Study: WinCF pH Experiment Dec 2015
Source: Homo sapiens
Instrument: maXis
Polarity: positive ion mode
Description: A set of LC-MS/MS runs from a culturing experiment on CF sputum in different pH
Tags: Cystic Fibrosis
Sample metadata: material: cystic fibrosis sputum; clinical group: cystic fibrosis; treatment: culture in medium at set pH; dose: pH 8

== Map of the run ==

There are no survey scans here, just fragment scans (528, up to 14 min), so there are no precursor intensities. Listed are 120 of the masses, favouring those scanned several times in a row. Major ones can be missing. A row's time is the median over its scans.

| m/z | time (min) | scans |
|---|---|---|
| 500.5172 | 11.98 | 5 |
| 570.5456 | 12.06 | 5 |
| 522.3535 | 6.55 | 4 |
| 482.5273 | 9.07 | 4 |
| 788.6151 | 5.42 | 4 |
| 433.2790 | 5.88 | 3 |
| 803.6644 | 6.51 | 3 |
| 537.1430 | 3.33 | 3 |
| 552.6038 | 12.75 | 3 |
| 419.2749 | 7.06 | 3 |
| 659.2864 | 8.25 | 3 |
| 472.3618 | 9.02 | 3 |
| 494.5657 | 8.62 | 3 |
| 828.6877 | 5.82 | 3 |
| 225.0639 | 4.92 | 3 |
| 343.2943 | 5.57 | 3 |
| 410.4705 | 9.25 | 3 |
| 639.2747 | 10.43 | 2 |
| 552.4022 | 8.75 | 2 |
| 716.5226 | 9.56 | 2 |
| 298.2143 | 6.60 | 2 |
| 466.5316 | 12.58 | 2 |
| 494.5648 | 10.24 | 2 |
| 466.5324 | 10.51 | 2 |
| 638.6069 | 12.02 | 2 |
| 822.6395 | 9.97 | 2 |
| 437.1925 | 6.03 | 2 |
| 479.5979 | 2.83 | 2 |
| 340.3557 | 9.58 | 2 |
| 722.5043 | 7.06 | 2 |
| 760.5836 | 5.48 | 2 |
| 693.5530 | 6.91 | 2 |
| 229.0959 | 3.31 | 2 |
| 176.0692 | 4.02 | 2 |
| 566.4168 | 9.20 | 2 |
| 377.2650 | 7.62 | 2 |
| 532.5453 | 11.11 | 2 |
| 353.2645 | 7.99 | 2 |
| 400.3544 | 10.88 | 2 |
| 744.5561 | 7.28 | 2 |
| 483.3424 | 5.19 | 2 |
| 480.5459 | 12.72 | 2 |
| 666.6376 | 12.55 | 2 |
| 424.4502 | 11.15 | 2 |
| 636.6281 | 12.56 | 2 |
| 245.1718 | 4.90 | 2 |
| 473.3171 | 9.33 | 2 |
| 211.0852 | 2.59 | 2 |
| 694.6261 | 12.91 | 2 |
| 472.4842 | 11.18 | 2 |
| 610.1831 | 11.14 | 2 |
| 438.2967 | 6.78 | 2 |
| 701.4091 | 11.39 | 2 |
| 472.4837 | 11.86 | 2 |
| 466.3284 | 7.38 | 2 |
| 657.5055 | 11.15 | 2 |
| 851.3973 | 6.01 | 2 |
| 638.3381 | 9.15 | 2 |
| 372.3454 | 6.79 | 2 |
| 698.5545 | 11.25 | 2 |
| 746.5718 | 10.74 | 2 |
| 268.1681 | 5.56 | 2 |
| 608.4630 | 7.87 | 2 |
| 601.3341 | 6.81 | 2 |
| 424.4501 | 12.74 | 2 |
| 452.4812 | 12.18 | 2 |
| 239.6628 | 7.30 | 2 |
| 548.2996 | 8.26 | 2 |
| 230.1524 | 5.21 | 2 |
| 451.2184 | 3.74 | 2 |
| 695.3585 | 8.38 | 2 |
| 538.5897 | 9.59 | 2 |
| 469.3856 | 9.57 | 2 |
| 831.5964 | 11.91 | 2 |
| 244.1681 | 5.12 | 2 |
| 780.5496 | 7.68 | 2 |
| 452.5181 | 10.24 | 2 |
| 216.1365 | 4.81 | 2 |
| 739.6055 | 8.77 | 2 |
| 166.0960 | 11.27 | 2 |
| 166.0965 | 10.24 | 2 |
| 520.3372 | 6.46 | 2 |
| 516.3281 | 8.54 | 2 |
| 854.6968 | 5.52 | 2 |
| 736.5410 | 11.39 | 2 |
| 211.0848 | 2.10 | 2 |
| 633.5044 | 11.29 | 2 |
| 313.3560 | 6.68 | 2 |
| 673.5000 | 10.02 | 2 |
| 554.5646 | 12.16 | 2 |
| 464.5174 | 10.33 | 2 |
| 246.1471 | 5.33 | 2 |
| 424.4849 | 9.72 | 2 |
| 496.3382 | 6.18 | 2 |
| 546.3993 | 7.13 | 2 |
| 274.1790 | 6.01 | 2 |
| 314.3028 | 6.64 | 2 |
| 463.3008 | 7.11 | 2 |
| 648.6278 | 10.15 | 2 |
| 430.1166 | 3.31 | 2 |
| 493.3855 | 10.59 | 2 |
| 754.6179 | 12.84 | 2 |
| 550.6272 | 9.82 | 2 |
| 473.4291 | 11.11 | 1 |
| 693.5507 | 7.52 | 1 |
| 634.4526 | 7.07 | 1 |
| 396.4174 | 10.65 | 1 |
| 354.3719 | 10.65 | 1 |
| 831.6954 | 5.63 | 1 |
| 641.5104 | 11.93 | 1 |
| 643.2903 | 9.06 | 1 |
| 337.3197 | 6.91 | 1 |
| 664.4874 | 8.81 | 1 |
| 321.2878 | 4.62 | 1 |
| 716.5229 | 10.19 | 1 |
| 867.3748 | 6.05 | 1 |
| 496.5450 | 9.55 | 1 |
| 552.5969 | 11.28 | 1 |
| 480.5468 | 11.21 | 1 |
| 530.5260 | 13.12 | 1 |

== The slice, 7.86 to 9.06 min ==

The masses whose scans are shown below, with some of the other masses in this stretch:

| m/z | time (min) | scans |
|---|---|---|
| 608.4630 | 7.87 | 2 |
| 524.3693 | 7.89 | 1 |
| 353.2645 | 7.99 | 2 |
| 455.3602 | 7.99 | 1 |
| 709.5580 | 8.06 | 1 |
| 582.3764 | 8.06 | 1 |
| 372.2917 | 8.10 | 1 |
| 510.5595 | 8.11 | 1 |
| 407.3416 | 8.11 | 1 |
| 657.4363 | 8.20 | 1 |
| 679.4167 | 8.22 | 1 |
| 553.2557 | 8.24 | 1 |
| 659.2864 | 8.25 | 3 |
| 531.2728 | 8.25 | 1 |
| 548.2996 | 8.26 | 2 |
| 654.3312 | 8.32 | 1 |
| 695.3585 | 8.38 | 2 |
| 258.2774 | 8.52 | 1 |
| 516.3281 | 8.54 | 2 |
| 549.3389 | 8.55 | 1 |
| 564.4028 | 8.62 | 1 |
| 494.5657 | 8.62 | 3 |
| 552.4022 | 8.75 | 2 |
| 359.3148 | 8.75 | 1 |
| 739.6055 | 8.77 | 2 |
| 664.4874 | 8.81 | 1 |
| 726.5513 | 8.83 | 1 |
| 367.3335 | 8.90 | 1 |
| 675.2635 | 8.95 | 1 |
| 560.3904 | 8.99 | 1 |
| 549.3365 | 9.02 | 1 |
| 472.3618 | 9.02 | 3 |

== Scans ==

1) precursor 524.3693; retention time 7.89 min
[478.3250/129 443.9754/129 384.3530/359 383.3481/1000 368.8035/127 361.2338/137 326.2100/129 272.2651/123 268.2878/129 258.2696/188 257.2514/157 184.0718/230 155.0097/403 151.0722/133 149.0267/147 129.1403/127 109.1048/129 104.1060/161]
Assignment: Ion formula probably C26H55NO7P+.

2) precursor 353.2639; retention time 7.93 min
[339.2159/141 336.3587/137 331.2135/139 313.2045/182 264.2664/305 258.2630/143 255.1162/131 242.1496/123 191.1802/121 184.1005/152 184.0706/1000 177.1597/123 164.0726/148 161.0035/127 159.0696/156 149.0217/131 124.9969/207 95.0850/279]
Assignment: Low-mass fragments fit 95.0850 C7H11+. Formula: undetermined. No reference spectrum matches.

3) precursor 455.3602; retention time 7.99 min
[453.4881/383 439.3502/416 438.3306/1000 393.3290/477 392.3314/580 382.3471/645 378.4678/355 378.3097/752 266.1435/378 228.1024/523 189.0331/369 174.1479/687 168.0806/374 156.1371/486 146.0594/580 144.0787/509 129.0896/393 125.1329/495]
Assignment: Ion formula probably C29H47N2O2+.

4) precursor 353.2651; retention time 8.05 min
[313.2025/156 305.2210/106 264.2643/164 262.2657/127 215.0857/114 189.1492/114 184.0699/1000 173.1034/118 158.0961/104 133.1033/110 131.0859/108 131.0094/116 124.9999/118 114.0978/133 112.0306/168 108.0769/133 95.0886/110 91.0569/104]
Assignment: Low-mass fragments fit 158.0961 C11H12N+, 131.0859 C10H11+. Formula: undetermined. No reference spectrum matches.

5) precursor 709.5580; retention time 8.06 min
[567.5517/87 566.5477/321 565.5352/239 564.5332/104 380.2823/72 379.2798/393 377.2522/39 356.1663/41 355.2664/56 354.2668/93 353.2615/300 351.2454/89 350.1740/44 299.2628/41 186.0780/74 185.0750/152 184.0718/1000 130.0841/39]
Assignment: Tentatively the lipid SM 36:3;O2 (C41H79N2O6P, [M+H-H2O]+). (p = 0.58).
Fragment ions:
565.5352: C40H69O+
184.0718: C5H15NO4P+

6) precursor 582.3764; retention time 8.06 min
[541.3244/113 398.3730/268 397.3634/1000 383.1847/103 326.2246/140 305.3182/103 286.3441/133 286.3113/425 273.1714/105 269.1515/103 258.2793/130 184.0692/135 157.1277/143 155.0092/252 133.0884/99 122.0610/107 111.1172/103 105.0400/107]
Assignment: Tentatively the lipid PS O-22:0 (C28H56NO9P, [M+H]+). A better scan would help confirm this. (p = 0.53).
Fragment ions:
397.3634: C25H49O3+ (loss of C3H8NO6P)
305.3182: C22H41+
286.3113: C18H40NO+
273.1714: C17H23NO2+•
258.2793: C16H36NO+
155.0092: C3H8O5P+
111.1172: C8H15+

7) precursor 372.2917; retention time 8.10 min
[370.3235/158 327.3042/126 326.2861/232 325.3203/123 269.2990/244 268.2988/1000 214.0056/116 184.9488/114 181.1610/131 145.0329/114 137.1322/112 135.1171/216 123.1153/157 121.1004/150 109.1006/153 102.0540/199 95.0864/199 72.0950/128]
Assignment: Likely formula C21H41NO2S ([M+H]+, ion C21H42NO2S+). (p = 0.82). Class: Carboxylic acids and derivatives. A better scan would help confirm this.
Fragment ions:
326.2861: C20H40NS+ (loss of CH2O2)
268.2988: C18H38N+ (loss of C3H4O2S)
137.1322: C10H17+
135.1171: C10H15+
123.1153: C9H15+
121.1004: C9H13+
109.1006: C8H13+
102.0540: C4H8NO2+
Structure candidates for C21H41NO2S [M+H]+, most likely first:
CCCCCCCCCCCCCCCCCC1NC(C(=O)O)CS1 (in silico): 18%
something else: 82%

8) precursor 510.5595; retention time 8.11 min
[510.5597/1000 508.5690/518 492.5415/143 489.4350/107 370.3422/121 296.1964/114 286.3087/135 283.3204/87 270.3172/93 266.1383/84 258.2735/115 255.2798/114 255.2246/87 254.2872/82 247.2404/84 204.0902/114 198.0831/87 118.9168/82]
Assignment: Ion formula probably C34H72NO+. A better scan would help confirm this.

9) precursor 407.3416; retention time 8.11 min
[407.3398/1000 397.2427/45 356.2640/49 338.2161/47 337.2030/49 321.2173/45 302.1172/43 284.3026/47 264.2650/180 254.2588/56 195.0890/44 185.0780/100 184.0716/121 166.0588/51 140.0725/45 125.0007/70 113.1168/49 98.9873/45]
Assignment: Formula: undetermined. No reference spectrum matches.

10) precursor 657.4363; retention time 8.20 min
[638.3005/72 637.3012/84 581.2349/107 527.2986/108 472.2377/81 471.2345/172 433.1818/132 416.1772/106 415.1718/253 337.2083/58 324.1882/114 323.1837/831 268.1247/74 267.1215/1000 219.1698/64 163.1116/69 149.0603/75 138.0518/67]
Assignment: [M+H]+ of C39H60O8; best candidate, uncertain: CC(C)(C)c1cc(CCC(=O)OCC(CO)(CO)COC(=O)CCc2cc(C(C)(C)C)c(O)c(C(C)(C)C)c2)cc(C(C)(C)C)c1O. (p = 0.60). Class: Benzene and substituted derivatives.
Fragment ions:
527.2986: C31H43O7+ (loss of C8H18O)
471.2345: C27H35O7+ (loss of C12H26O)
433.1818: C23H29O8+
415.1718: C23H27O7+
323.1837: C18H27O5+
267.1215: C14H19O5+
163.1116: C11H15O+
149.0603: C9H9O2+
Structure candidates for C39H60O8 [M+H]+, most likely first:
CC(C)(C)c1cc(CCC(=O)OCC(CO)(CO)COC(=O)CCc2cc(C(C)(C)C)c(O)c(C(C)(C)C)c2)cc(C(C)(C)C)c1O: 60%
CC(C)(C)c1cc(CCC(=O)OCC(C)(COC(=O)CCc2cc(C(C)(C)C)c(O)c(C(C)(C)C)c2)C(O)O)cc(C(C)(C)C)c1O: 7%
something else: 33%

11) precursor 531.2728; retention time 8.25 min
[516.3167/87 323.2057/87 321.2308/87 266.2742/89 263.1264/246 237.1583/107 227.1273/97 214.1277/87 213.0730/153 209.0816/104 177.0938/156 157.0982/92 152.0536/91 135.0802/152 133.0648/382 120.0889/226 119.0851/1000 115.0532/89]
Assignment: Low-mass fragments fit 119.0851 C9H11+, 115.0532 C9H7+. Formula: undetermined. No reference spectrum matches.

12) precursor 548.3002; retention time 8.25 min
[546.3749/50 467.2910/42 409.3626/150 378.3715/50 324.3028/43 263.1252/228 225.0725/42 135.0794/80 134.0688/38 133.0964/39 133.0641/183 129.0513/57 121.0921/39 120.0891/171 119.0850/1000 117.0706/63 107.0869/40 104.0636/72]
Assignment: Low-mass fragments fit 119.0850 C9H11+, 117.0706 C9H9+. Formula: undetermined. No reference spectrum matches.

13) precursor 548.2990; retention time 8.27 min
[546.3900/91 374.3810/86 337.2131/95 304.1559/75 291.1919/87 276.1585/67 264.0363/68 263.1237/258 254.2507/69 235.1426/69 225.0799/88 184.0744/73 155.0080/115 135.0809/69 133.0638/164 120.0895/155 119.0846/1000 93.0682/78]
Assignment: Low-mass fragments fit 135.0809 C9H11O+, 119.0846 C9H11+. Formula: undetermined. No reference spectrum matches.

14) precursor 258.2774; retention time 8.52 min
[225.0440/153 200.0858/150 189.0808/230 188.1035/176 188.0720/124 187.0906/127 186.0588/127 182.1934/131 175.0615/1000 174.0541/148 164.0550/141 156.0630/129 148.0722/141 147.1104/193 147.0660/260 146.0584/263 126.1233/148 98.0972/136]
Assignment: Ion formula probably C16H36NO+. Much of the strong signal is not assigned to this ion.

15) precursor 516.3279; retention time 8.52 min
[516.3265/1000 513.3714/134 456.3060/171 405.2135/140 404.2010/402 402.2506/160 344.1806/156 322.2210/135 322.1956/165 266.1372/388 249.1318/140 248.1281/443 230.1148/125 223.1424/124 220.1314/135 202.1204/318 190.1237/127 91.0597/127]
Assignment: Likely formula C28H47NO6 ([M+Na]+, ion C28H47NNaO6+). A better scan would help confirm this. (p = 0.76).
Fragment ions:
516.3265: precursor
456.3060: C26H43NNaO4+ (loss of C2H4O2)
405.2135: C20H32NNaO6+•
404.2010: C20H31NNaO6+ (loss of C8H16)
344.1806: C18H27NNaO4+ (loss of C10H20O2)
322.2210: C15H32NO6+ (loss of C13H15Na)
322.1956: C16H29NNaO4+ (loss of C12H18O2)
248.1281: C14H18NO3+
230.1148: C12H17NNaO2+
202.1204: C11H17NNaO+

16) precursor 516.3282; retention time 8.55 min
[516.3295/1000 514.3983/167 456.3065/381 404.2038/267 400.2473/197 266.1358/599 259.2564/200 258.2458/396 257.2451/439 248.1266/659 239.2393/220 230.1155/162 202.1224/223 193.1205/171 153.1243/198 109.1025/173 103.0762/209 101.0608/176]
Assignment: Ion formula probably C28H47NNaO6+. A better scan would help confirm this. (p = 0.63).
Fragment ions:
516.3295: precursor
456.3065: C26H43NNaO4+ (loss of C2H4O2)
404.2038: C20H31NNaO6+ (loss of C8H16)
257.2451: C16H33O2+
202.1224: C13H16NO+
153.1243: C8H18NaO+

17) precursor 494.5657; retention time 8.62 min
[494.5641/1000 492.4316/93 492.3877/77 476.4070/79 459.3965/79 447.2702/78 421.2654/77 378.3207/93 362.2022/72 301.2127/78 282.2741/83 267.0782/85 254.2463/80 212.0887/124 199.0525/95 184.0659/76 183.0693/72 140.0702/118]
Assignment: Ion formula probably C34H72N+. A better scan would help confirm this.

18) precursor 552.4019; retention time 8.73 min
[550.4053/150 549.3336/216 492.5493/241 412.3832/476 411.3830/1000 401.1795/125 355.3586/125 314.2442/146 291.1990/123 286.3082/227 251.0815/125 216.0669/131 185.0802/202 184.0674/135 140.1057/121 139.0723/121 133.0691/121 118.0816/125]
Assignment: Ion formula probably C28H59NO7P+. A better scan would help confirm this.

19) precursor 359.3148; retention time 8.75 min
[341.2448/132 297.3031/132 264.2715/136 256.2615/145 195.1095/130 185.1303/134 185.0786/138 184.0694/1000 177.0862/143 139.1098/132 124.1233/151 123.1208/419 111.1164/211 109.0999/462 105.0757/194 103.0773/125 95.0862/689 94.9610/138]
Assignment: Low-mass fragments fit 111.1164 C8H15+, 95.0862 C7H11+. Formula: undetermined. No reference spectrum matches.

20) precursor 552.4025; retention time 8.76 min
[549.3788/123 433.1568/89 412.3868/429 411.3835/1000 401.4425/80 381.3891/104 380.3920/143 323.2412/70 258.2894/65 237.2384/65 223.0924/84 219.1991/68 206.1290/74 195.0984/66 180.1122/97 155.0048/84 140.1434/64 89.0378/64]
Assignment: Ion formula probably C28H59NO7P+. (p = 0.58).
Fragment ions:
411.3835: C26H51O3+ (loss of C2H8NO4P)
140.1434: C9H18N+
89.0378: C7H5+

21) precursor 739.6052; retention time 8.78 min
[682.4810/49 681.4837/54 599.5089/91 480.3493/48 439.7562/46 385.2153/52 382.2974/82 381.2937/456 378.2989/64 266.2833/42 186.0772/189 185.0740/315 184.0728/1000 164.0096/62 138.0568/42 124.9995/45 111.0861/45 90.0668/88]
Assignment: Tentatively the lipid SM 38:2;O2 (C43H85N2O6P, [M+H-H2O]+). (p = 0.58).
Fragment ions:
266.2833: C18H36N+
184.0728: C5H15NO4P+
164.0096: C4H7NO4P+
124.9995: C2H6O4P+

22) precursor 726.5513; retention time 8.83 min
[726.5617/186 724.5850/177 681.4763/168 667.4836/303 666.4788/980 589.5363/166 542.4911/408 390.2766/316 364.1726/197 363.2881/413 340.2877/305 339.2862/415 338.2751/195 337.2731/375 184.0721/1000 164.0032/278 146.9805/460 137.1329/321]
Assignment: Low-mass fragments fit 137.1329 C10H17+. Formula: undetermined. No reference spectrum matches.

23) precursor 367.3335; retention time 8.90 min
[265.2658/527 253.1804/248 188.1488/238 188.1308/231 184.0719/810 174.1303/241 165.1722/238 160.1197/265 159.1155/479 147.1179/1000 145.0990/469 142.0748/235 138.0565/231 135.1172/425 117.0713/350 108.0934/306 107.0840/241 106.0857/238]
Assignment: Low-mass fragments fit 135.1172 C10H15+, 106.0857 C4H12NO2+. Formula: undetermined. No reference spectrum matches.

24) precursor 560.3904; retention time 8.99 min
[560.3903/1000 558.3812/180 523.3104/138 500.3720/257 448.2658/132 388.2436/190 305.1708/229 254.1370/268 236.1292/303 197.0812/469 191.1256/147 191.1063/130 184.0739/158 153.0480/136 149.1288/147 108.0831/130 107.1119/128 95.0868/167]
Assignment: Precursor loses C2H4O2 to 500.3720. Formula: undetermined. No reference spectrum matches.

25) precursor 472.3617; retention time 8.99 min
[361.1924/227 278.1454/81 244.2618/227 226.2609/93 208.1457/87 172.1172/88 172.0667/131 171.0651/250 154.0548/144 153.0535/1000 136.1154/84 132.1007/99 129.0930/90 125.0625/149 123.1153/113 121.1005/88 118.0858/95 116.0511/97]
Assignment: Low-mass fragments fit 121.1005 C9H13+, 118.0858 C5H12NO2+. Formula: undetermined. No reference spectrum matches.

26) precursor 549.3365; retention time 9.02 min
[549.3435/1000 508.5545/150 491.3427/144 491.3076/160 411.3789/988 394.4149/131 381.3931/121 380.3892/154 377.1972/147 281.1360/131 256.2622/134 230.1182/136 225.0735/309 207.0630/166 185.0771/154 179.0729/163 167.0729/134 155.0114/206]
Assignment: Formula: undetermined. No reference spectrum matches.

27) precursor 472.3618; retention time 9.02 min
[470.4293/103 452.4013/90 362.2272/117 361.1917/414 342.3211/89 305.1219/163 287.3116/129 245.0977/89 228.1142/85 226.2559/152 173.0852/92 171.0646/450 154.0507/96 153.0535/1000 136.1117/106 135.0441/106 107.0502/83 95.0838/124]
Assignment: Ion formula probably C26H50NO6+. A better scan would help confirm this. (p = 0.67).
Fragment ions:
171.0646: C8H11O4+
153.0535: C8H9O3+
136.1117: C9H14N+
135.0441: C8H7O2+

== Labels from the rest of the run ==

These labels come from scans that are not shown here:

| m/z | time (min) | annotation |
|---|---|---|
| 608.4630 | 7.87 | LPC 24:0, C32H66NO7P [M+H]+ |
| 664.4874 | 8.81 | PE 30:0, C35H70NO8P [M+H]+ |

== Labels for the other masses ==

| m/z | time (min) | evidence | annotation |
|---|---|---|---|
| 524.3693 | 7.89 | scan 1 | tentatively C26H55NO7P+ |
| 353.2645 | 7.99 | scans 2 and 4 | no label |
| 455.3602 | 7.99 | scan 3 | tentatively C29H47N2O2+ |
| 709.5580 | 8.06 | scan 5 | tentatively SM 36:3;O2, C41H79N2O6P [M+H-H2O]+ |
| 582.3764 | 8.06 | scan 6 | tentatively PS O-22:0, C28H56NO9P [M+H]+ |
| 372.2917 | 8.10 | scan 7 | probably C21H41NO2S [M+H]+ |
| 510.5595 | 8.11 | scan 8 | tentatively C34H72NO+ |
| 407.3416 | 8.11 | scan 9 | no label |
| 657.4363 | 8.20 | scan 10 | tentatively CC(C)(C)c1cc(CCC(=O)OCC(CO)(CO)COC(=O)CCc2cc(C(C)(C)C)c(O)c(C(C)(C)C)c2)cc(C(C)(C)C)c1O, C39H60O8 [M+H]+, usually a lab contaminant |
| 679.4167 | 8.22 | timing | probably [M+Na]+ of the molecule that gives 657.4363 (C39H60O8), usually a lab contaminant |
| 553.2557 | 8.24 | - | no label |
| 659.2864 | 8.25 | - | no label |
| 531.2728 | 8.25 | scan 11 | no label |
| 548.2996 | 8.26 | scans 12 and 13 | no label |
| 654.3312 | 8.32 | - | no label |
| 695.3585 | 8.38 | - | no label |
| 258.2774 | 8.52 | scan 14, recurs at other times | tentatively C16H36NO+ (the spectrum may be mixed) (perhaps background, or a peak's tail) |
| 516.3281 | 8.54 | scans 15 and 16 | probably C28H47NO6 [M+Na]+ |
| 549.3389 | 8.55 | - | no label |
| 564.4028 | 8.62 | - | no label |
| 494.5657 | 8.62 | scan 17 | tentatively C34H72N+ |
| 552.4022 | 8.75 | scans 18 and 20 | tentatively C28H59NO7P+ |
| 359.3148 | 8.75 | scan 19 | no label |
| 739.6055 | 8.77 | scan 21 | tentatively SM 38:2;O2, C43H85N2O6P [M+H-H2O]+ |
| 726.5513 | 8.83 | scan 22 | no label |
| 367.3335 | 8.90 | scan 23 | no label |
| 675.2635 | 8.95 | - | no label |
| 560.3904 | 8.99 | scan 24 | no label |
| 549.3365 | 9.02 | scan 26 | no label |
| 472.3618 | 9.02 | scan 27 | tentatively C26H50NO6+ |

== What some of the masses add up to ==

- At 8.20 min, 2 masses probably come from one molecule, tentatively CC(C)(C)c1cc(CCC(=O)OCC(CO)(CO)COC(=O)CCc2cc(C(C)(C)C)c(O)c(C(C)(C)C)c2)cc(C(C)(C)C)c1O (C39H60O8), usually a lab contaminant: 657.4363 [M+H]+ and 679.4167 [M+Na]+.